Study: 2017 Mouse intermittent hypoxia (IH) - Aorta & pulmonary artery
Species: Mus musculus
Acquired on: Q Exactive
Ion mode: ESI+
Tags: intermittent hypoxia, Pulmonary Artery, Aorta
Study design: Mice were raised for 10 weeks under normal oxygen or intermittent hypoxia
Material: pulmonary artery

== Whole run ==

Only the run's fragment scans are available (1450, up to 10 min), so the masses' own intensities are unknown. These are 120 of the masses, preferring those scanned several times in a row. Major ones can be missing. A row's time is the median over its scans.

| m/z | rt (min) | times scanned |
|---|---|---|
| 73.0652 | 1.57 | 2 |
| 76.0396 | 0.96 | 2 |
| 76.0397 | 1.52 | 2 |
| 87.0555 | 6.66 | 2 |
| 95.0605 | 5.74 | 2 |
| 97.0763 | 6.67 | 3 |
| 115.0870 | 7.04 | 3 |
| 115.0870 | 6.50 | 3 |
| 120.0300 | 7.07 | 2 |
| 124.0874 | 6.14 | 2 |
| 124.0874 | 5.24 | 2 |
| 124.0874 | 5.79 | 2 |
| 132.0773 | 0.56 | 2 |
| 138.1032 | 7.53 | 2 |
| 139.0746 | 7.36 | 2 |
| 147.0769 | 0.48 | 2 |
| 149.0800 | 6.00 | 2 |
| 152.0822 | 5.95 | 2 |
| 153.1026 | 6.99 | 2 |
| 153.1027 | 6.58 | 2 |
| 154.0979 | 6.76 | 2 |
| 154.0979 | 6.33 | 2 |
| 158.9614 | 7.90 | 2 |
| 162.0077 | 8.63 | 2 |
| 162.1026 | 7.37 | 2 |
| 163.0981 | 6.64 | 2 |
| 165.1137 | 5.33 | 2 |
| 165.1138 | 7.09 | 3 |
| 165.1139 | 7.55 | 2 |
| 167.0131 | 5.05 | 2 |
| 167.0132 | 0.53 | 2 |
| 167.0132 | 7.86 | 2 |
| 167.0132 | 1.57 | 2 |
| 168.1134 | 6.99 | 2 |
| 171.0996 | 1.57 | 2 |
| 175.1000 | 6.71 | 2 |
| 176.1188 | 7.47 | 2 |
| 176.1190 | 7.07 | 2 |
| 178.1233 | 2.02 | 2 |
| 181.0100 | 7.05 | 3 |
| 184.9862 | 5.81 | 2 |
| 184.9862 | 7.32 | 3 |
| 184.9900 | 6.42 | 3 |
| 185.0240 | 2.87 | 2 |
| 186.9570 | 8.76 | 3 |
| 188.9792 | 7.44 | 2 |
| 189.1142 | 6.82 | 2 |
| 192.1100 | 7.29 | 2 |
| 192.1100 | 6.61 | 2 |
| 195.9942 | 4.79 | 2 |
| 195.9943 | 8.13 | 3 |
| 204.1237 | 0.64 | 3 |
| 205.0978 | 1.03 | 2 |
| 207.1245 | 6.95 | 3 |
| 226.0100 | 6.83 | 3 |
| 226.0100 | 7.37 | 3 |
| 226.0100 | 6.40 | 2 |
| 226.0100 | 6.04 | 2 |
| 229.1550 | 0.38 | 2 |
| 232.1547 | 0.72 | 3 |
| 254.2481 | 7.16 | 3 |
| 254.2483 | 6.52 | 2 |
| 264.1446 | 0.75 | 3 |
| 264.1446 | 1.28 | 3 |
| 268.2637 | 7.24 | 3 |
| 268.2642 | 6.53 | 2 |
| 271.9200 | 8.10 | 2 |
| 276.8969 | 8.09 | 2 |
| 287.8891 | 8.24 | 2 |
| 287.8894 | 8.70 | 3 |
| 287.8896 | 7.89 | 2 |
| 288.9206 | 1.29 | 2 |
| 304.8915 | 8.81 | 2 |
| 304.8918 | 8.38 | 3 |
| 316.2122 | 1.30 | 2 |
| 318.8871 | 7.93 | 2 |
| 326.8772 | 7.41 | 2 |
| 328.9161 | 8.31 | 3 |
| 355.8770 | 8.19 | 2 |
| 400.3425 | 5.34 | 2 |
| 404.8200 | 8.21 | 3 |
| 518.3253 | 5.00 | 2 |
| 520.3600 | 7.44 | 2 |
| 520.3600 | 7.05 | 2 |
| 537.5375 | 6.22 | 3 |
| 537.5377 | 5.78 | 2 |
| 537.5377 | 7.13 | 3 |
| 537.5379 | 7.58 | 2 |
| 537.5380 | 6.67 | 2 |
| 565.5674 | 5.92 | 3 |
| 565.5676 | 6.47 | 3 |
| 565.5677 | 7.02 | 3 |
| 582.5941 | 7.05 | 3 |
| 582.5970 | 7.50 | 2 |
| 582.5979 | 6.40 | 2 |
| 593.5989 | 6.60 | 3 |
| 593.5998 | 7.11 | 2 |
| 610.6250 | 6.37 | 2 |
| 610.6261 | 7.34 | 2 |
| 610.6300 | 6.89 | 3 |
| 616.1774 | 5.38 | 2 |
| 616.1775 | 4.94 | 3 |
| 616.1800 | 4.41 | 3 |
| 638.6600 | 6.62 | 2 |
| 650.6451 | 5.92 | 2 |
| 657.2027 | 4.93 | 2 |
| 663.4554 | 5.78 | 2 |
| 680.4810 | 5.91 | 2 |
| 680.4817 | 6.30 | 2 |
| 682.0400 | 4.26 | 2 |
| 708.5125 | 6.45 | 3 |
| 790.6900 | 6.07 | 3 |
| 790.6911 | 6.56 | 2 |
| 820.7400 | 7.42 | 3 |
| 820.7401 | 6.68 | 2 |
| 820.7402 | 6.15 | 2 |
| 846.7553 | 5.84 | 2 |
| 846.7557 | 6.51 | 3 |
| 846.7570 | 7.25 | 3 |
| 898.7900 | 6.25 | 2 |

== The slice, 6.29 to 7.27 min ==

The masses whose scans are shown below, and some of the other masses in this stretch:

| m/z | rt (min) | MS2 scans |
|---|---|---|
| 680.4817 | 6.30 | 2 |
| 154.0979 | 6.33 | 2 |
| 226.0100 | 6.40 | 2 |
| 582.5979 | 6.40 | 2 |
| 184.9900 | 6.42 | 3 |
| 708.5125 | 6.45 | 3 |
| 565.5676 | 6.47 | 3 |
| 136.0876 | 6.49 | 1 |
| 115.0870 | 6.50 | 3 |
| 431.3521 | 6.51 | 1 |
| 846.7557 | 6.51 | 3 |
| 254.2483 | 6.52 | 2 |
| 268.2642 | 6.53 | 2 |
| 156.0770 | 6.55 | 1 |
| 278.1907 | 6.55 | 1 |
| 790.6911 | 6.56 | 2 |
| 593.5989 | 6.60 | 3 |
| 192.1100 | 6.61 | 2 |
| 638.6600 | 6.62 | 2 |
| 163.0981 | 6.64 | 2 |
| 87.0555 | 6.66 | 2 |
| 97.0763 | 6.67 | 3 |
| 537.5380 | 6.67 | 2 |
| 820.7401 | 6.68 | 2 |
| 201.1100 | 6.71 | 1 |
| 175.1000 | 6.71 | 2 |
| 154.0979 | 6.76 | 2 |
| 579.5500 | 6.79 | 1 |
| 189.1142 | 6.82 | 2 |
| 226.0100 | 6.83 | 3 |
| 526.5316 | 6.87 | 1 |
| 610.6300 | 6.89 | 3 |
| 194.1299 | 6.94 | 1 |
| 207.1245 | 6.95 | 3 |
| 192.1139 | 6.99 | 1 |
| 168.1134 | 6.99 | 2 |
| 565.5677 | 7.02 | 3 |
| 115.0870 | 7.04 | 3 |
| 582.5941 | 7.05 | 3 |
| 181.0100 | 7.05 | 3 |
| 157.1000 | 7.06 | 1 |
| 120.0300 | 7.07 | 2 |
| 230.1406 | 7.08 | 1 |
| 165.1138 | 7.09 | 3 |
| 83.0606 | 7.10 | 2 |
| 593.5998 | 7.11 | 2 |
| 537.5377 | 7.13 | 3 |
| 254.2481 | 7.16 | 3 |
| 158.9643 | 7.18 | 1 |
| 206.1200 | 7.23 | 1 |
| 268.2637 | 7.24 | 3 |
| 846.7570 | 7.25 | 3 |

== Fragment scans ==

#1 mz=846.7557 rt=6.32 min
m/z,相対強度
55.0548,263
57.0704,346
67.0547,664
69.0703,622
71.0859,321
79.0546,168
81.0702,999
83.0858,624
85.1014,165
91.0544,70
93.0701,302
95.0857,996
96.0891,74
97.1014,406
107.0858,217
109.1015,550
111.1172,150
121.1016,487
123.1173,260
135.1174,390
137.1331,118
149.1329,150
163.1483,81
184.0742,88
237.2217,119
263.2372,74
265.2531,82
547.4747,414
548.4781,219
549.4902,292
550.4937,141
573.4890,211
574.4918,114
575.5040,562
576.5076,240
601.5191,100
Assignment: triacylglycerol; TG 50:3; C53H96O6; [M+NH4]+.
Assigned peaks:
  55.0548: C4H7+
  57.0704: C4H9+
  67.0547: C5H7+
  69.0703: C5H9+
  71.0859: C5H11+
  79.0546: C6H7+
  81.0702: C6H9+
  83.0858: C6H11+
  85.1014: C6H13+
  91.0544: C7H7+
  93.0701: C7H9+
  95.0857: C7H11+
  97.1014: C7H13+
  107.0858: C8H11+
  109.1015: C8H13+
  111.1172: C8H15+
  121.1016: C9H13+
  123.1173: C9H15+
  135.1174: C10H15+
  137.1331: C10H17+
  149.1329: C11H17+
  163.1483: C12H19+
  237.2217: C16H29O+
  263.2372: C18H31O+
  265.2531: C18H33O+
  547.4747: C35H63O4+
  549.4902: C35H65O4+
  573.4890: C37H65O4+
  575.5040: C37H67O4+
  601.5191: C39H69O4+

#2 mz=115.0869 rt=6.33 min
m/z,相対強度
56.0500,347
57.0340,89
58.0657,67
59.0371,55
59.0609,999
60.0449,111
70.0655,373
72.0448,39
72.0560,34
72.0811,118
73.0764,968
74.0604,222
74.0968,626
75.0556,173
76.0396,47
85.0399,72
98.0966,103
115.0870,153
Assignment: Likely formula C5H10N2O ([M+H]+, ion C5H11N2O+).
Assigned peaks:
  56.0500: C3H6N+ (C2H5NO lost)
  57.0340: C3H5O+ (C2H6N2 lost)
  58.0657: C3H8N+ (C2H3NO lost)
  59.0609: C2H7N2+ (C3H4O lost)
  60.0449: C2H6NO+ (C3H5N lost)
  70.0655: C4H8N+ (CH3NO lost)
  72.0811: C4H10N+ (HNCO lost)
  73.0764: C3H9N2+ (C2H2O lost)
  74.0604: C3H8NO+ (C2H3N lost)
  75.0556: C2H7N2O+ (C3H4 lost)
  85.0399: C3H5N2O+ (C2H6 lost)
  115.0870: C5H11N2O+ precursor

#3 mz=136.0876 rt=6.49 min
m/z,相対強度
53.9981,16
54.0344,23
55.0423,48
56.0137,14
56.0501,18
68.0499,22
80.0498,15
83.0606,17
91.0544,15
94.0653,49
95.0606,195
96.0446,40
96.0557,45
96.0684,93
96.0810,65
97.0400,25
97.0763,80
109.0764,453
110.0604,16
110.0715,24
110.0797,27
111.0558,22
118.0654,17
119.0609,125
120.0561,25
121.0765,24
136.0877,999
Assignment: Composition C7H10N3+; not identified further.
Assigned peaks:
  54.0344: C3H4N+ (C4H6N2 lost)
  68.0499: C4H6N+ (C3H4N2 lost)
  94.0653: C6H8N+ (CH2N2 lost)
  95.0606: C5H7N2+ (C2H3N lost)
  96.0557: C4H6N3+ (C3H4 lost)
  96.0810: C6H10N+ (CN2 lost)
  97.0763: C5H9N2+ (C2HN lost)
  109.0764: C6H9N2+ (HCN lost)
  110.0715: C5H8N3+ (C2H2 lost)
  119.0609: C7H7N2+ (NH3 lost)
  120.0561: C6H6N3+ (CH4 lost)
  136.0877: C7H10N3+ precursor

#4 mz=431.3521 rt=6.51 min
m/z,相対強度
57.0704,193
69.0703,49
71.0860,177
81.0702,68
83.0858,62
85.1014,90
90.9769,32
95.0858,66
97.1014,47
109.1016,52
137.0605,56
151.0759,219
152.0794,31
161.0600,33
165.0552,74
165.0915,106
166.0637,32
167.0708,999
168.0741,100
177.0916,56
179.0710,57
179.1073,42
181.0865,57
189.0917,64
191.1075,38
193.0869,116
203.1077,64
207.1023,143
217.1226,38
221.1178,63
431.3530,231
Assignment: Composition C28H47O3+; not identified further.
Assigned peaks:
  57.0704: C4H9+
  69.0703: C5H9+
  71.0860: C5H11+
  81.0702: C6H9+
  83.0858: C6H11+
  85.1014: C6H13+
  95.0858: C7H11+
  97.1014: C7H13+
  109.1016: C8H13+
  137.0605: C8H9O2+
  151.0759: C9H11O2+
  165.0552: C9H9O3+
  165.0915: C10H13O2+
  167.0708: C9H11O3+
  177.0916: C11H13O2+
  179.0710: C10H11O3+
  179.1073: C11H15O2+
  181.0865: C10H13O3+
  189.0917: C12H13O2+
  193.0869: C11H13O3+
  203.1077: C13H15O2+
  207.1023: C12H15O3+
  221.1178: C13H17O3+
  431.3530: C28H47O3+ precursor

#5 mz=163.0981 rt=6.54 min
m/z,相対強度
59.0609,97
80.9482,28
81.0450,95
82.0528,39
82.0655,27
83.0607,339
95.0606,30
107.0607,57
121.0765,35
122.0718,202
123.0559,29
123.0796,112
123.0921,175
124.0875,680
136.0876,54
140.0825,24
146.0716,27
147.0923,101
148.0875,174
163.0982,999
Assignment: Composition C8H11N4+; not identified further.
Assigned peaks:
  59.0609: C2H7N2+
  81.0450: C4H5N2+ (C4H6N2 lost)
  82.0655: C5H8N+ (C3H3N3 lost)
  83.0607: C4H7N2+ (C4H4N2 lost)
  95.0606: C5H7N2+ (C3H4N2 lost)
  107.0607: C6H7N2+ (C2H4N2 lost)
  121.0765: C7H9N2+ (CH2N2 lost)
  122.0718: C6H8N3+ (C2H3N lost)
  123.0796: C6H9N3+•
  123.0921: C7H11N2+ (CN2 lost)
  124.0875: C6H10N3+ (C2HN lost)
  136.0876: C7H10N3+ (HCN lost)
  163.0982: C8H11N4+ precursor

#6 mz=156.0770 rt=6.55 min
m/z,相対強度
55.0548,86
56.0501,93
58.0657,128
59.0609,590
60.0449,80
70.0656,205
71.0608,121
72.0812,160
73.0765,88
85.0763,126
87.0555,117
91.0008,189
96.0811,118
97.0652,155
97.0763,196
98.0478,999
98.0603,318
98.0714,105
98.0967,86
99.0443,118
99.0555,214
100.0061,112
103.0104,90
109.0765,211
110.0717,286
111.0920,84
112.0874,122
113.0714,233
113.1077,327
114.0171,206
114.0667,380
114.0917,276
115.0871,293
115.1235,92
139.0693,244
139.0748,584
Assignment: Composition C6H10N3O2+; not identified further.
Assigned peaks:
  55.0548: C4H7+
  56.0501: C3H6N+
  58.0657: C3H8N+ (C3H2N2O2 lost)
  59.0609: C2H7N2+ (C4H3NO2 lost)
  60.0449: C2H6NO+ (C4H4N2O lost)
  70.0656: C4H8N+ (C2H2N2O2 lost)
  71.0608: C3H7N2+ (C3H3NO2 lost)
  72.0812: C4H10N+ (C2N2O2 lost)
  73.0765: C3H9N2+ (C3HNO2 lost)
  85.0763: C4H9N2+ (C2HNO2 lost)
  87.0555: C3H7N2O+ (C3H3NO lost)
  97.0763: C5H9N2+ (CHNO2 lost)
  98.0603: C5H8NO+ (CH2N2O lost)
  98.0714: C4H8N3+ (C2H2O2 lost)
  99.0443: C5H7O2+ (CH3N3 lost)
  99.0555: C4H7N2O+ (C2H3NO lost)
  110.0717: C5H8N3+ (CH2O2 lost)
  112.0874: C5H10N3+ (CO2 lost)
  113.0714: C5H9N2O+ (HNCO lost)
  114.0667: C4H8N3O+ (C2H2O lost)
  139.0748: C6H9N3O+•

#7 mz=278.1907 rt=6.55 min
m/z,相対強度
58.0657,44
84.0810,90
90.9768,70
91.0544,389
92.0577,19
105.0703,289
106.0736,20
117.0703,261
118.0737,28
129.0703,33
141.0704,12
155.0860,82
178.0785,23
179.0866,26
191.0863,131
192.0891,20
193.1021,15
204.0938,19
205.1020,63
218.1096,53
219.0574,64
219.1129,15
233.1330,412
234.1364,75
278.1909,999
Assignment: Composition C20H24N+; not identified further. Class: Dibenzocycloheptenes.
Assigned peaks:
  58.0657: C3H8N+
  84.0810: C5H10N+
  91.0544: C7H7+
  105.0703: C8H9+
  117.0703: C9H9+
  129.0703: C10H9+
  155.0860: C12H11+
  179.0866: C14H11+ (C6H13N lost)
  191.0863: C15H11+ (C5H13N lost)
  205.1020: C16H13+ (C4H11N lost)
  218.1096: C17H14+•
  233.1330: C18H17+ (C2H7N lost)
  278.1909: C20H24N+ precursor

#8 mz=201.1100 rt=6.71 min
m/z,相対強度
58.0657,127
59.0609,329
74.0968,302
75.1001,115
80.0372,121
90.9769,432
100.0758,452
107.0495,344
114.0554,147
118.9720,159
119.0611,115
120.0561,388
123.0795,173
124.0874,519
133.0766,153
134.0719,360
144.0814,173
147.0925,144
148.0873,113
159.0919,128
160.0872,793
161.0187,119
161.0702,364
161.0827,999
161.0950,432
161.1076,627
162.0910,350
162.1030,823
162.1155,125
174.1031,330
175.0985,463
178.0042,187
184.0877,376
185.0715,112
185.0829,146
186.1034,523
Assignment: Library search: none. No formula scored well. Fragments with one fitting formula: 162.1030 C9H12N3+, 148.0873 C8H10N3+, 147.0925 C9H11N2+, 134.0719 C7H8N3+, 133.0766 C8H9N2+, 124.0874 C6H10N3+, 120.0561 C6H6N3+, 119.0611 C7H7N2+, 59.0609 C2H7N2+, 58.0657 C3H8N+.

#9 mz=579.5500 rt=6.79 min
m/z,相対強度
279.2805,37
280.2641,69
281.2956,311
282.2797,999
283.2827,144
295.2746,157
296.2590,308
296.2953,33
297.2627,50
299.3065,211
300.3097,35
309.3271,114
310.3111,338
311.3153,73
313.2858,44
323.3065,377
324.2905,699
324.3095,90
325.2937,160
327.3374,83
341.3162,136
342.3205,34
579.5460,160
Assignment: Likely formula C36H70N2O3 ([M+H]+, ion C36H71N2O3+).
Assigned peaks:
  280.2641: C18H34NO+
  281.2956: C18H37N2+
  282.2797: C18H36NO+
  295.2746: C18H35N2O+
  296.2590: C18H34NO2+
  299.3065: C18H39N2O+
  309.3271: C20H41N2+
  310.3111: C20H40NO+
  313.2858: C18H37N2O2+
  323.3065: C20H39N2O+
  324.2905: C20H38NO2+
  327.3374: C20H43N2O+
  341.3162: C20H41N2O2+
  579.5460: C36H71N2O3+ precursor
Candidates for C36H70N2O3 [M+H]+, with the chance of each:
  CCCCCCCCCCCCCCCC(=O)NCCN(C(C)=O)C(=O)CCCCCCCCCCCCCCC (in silico): 15%
  other: 85%

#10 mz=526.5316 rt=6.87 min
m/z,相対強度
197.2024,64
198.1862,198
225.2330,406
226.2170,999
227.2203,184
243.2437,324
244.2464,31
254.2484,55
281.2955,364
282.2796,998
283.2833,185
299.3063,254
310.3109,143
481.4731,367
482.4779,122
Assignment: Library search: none. Candidate ion formulas, none certain: C32H68N3O2+ 0.23. Mass differences fit C2H7N to 481.4731.

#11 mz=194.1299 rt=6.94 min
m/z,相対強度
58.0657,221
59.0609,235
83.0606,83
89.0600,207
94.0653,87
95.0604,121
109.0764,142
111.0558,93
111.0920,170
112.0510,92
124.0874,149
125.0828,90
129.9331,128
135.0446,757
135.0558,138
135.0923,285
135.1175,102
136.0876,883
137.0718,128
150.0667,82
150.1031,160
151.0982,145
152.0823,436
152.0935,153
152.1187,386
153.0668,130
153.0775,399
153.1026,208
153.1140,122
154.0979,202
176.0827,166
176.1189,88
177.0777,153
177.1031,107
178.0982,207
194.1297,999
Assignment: Best ion formula, uncertain: C10H16N3O+.
Assigned peaks:
  58.0657: C3H8N+
  59.0609: C2H7N2+
  83.0606: C4H7N2+
  94.0653: C6H8N+
  95.0604: C5H7N2+ (C5H9NO lost)
  109.0764: C6H9N2+ (C4H7NO lost)
  111.0558: C5H7N2O+ (C5H9N lost)
  111.0920: C6H11N2+ (C4H5NO lost)
  112.0510: C4H6N3O+ (C6H10 lost)
  124.0874: C6H10N3+ (C4H6O lost)
  135.0558: C7H7N2O+ (C3H9N lost)
  135.0923: C8H11N2+ (C2H5NO lost)
  136.0876: C7H10N3+ (C3H6O lost)
  137.0718: C7H9N2O+ (C3H7N lost)
  150.0667: C7H8N3O+ (C3H8 lost)
  150.1031: C8H12N3+ (C2H4O lost)
  152.0823: C7H10N3O+ (C3H6 lost)
  152.1187: C8H14N3+ (C2H2O lost)
  153.1026: C8H13N2O+ (C2H3N lost)
  154.0979: C7H12N3O+ (C3H4 lost)
  176.1189: C10H14N3+ (H2O lost)
  177.1031: C10H13N2O+ (NH3 lost)
  178.0982: C9H12N3O+ (CH4 lost)
  194.1297: C10H16N3O+ precursor

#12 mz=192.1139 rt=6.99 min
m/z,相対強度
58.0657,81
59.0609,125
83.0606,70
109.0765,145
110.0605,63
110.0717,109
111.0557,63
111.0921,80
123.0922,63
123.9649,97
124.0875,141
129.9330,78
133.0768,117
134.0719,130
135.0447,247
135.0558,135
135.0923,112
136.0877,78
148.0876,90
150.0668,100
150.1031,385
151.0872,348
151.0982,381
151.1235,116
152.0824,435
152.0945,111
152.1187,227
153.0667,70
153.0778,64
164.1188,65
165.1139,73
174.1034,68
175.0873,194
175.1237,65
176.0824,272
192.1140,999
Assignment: Best ion formula, uncertain: C10H14N3O+. A better scan would help confirm this.
Assigned peaks:
  58.0657: C3H8N+
  59.0609: C2H7N2+
  83.0606: C4H7N2+
  109.0765: C6H9N2+ (C4H5NO lost)
  110.0605: C6H8NO+ (C4H6N2 lost)
  110.0717: C5H8N3+ (C5H6O lost)
  111.0557: C5H7N2O+ (C5H7N lost)
  111.0921: C6H11N2+ (C4H3NO lost)
  123.0922: C7H11N2+ (C3H3NO lost)
  124.0875: C6H10N3+ (C4H4O lost)
  133.0768: C8H9N2+ (C2H5NO lost)
  134.0719: C7H8N3+ (C3H6O lost)
  135.0558: C7H7N2O+ (C3H7N lost)
  135.0923: C8H11N2+ (C2H3NO lost)
  136.0877: C7H10N3+ (C3H4O lost)
  148.0876: C8H10N3+ (C2H4O lost)
  150.0668: C7H8N3O+ (C3H6 lost)
  150.1031: C8H12N3+ (C2H2O lost)
  151.0872: C8H11N2O+ (C2H3N lost)
  152.0824: C7H10N3O+ (C3H4 lost)
  152.0945: C8H12N2O+•
  164.1188: C9H14N3+ (CO lost)
  174.1034: C10H12N3+ (H2O lost)
  175.0873: C10H11N2O+ (NH3 lost)
  176.0824: C9H10N3O+ (CH4 lost)
  192.1140: C10H14N3O+ precursor

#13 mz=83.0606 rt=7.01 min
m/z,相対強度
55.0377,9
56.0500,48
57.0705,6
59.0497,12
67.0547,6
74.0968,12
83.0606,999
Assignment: [M+H]+ of C4H6N2; best candidate, uncertain: Fomepizole, Cc1cn[nH]c1.
Assigned peaks:
  56.0500: C3H6N+ (HCN lost)
  83.0606: C4H7N2+ precursor
Candidates for C4H6N2 [M+H]+, with the chance of each:
  Fomepizole, Cc1cn[nH]c1: 56%
  4-methylimidazole, Cc1cnc[nH]1: 9%
  other: 35%

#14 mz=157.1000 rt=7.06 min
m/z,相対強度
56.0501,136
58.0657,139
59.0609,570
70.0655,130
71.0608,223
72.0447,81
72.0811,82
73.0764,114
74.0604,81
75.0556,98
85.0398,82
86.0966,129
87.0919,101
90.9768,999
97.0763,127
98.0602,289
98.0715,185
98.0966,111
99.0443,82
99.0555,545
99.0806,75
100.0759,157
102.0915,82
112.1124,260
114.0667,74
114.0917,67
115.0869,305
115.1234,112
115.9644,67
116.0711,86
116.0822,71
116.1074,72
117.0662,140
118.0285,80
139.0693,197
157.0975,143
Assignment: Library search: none. No formula scored well.

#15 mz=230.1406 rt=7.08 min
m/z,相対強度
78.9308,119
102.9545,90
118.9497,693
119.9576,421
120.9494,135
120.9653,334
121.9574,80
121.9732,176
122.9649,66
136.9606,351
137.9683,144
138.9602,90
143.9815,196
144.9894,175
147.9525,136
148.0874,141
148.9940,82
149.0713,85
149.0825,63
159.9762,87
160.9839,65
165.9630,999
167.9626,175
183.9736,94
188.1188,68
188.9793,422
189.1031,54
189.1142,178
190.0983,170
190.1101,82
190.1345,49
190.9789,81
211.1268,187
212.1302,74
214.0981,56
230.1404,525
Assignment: Best ion formula, uncertain: C12H16N5+. Another ion of the same compound would help confirm this. Some main peaks are unassigned, so the spectrum may be mixed.

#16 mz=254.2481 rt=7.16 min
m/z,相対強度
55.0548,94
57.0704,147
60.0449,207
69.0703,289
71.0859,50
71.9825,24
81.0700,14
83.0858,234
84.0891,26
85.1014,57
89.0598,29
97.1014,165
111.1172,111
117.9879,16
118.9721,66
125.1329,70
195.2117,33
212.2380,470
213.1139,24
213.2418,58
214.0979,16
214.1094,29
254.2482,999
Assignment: Likely formula C16H31NO ([M+H]+, ion C16H32NO+).
Assigned peaks:
  55.0548: C4H7+
  57.0704: C4H9+
  60.0449: C2H6NO+
  69.0703: C5H9+
  71.0859: C5H11+
  83.0858: C6H11+
  85.1014: C6H13+
  97.1014: C7H13+
  111.1172: C8H15+
  125.1329: C9H17+
  195.2117: C14H27+ (C2H5NO lost)
  212.2380: C14H30N+ (C2H2O lost)
  254.2482: C16H32NO+ precursor

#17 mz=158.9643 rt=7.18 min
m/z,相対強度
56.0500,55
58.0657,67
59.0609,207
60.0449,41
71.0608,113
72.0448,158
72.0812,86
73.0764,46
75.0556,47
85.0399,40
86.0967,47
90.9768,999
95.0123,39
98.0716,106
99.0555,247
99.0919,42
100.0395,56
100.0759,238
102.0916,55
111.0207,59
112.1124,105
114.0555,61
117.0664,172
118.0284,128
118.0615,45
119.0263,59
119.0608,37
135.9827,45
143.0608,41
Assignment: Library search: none. No formula scored well.

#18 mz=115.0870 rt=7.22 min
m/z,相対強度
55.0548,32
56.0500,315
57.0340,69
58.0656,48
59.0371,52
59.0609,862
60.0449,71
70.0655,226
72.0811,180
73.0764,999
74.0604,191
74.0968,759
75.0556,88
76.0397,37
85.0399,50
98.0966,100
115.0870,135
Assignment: Likely formula C5H10N2O ([M+H]+, ion C5H11N2O+).
Assigned peaks:
  56.0500: C3H6N+ (C2H5NO lost)
  57.0340: C3H5O+ (C2H6N2 lost)
  58.0656: C3H8N+ (C2H3NO lost)
  59.0609: C2H7N2+ (C3H4O lost)
  60.0449: C2H6NO+ (C3H5N lost)
  70.0655: C4H8N+ (CH3NO lost)
  72.0811: C4H10N+ (HNCO lost)
  73.0764: C3H9N2+ (C2H2O lost)
  74.0604: C3H8NO+ (C2H3N lost)
  75.0556: C2H7N2O+ (C3H4 lost)
  85.0399: C3H5N2O+ (C2H6 lost)
  115.0870: C5H11N2O+ precursor
Candidates for C5H10N2O [M+H]+, with the chance of each:
  N-(1-aminopropylidene)acetamide, CCC(N)=NC(C)=O: 12%
  N-ethanimidoyl-N-methylacetamide, CC(=N)N(C)C(C)=O: 5%
  other: 83%

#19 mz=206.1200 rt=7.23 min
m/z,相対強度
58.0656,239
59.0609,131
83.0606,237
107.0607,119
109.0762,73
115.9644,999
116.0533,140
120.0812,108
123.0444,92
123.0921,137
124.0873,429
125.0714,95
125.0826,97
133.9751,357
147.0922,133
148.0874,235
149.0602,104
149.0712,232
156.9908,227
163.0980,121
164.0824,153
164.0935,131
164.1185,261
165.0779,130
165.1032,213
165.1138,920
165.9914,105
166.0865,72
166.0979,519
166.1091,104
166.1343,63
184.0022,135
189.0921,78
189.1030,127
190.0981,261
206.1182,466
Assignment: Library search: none. No formula scored well. Fragments with one fitting formula: 58.0656 C3H8N+.

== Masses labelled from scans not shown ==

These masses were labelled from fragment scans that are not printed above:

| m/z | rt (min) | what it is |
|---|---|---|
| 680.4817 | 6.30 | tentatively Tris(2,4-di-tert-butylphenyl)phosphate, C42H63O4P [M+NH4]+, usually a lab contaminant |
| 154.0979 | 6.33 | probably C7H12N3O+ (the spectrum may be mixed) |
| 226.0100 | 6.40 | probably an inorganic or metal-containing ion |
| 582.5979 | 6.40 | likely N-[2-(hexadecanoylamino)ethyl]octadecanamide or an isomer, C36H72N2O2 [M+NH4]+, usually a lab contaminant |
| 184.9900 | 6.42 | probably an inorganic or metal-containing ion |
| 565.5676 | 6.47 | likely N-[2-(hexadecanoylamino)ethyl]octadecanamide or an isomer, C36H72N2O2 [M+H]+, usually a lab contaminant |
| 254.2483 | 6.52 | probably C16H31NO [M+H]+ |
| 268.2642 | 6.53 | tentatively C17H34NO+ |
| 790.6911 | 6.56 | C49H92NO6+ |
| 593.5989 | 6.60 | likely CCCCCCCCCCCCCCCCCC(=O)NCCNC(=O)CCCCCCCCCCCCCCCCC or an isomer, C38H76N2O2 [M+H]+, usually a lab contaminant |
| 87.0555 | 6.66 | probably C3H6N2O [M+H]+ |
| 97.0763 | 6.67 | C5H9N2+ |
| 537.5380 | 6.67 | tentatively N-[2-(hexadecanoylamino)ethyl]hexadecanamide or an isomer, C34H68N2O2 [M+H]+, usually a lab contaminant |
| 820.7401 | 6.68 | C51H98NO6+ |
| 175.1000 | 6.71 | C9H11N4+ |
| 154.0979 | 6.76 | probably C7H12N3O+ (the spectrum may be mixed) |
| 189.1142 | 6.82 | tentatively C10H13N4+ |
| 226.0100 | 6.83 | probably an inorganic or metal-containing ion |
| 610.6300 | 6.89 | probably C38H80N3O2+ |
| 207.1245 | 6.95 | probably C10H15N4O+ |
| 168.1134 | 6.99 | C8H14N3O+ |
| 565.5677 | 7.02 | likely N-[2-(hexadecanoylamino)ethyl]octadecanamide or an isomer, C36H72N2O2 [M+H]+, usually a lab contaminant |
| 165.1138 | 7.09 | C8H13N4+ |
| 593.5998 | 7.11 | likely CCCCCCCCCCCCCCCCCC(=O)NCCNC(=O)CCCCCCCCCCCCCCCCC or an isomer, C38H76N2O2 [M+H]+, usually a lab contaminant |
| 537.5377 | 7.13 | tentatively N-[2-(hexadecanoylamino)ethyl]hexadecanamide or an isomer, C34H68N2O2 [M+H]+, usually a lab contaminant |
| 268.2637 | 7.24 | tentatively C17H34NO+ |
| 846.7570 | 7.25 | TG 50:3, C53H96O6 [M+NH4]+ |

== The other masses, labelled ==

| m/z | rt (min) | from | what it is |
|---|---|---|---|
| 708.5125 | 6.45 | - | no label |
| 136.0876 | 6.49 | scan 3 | C7H10N3+ |
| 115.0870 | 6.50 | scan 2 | probably C5H10N2O [M+H]+ |
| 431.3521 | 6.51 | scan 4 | C28H47O3+ |
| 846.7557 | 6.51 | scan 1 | TG 50:3, C53H96O6 [M+NH4]+ |
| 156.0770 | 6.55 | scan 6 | C6H10N3O2+ |
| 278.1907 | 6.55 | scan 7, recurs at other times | C20H24N+ (perhaps background, or a peak's tail) |
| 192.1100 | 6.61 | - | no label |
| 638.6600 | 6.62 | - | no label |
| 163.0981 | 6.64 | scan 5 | C8H11N4+ |
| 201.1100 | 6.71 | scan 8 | no label |
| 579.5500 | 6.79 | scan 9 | probably C36H70N2O3 [M+H]+ |
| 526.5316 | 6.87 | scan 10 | no label |
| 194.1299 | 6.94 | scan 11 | tentatively C10H16N3O+ |
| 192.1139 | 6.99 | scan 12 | tentatively C10H14N3O+ |
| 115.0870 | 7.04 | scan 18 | probably C5H10N2O [M+H]+ |
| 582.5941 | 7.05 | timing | probably [M+NH4]+ of the molecule that gives 565.5677 (likely N-[2-(hexadecanoylamino)ethyl]octadecanamide or an isomer), usually a lab contaminant |
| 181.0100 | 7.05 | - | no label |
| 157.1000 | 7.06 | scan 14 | no label |
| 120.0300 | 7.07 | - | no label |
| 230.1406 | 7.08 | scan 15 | tentatively C12H16N5+ (the spectrum may be mixed) |
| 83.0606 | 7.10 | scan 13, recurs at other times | tentatively Fomepizole, C4H6N2 [M+H]+ (perhaps background, or a peak's tail) |
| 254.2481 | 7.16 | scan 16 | probably C16H31NO [M+H]+ |
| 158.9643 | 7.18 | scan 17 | no label |
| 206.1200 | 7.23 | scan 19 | no label |

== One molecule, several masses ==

- At 7.02 min, 2 masses probably come from one molecule, likely N-[2-(hexadecanoylamino)ethyl]octadecanamide or an isomer (C36H72N2O2), usually a lab contaminant: 565.5677 [M+H]+ and 582.5941 [M+NH4]+.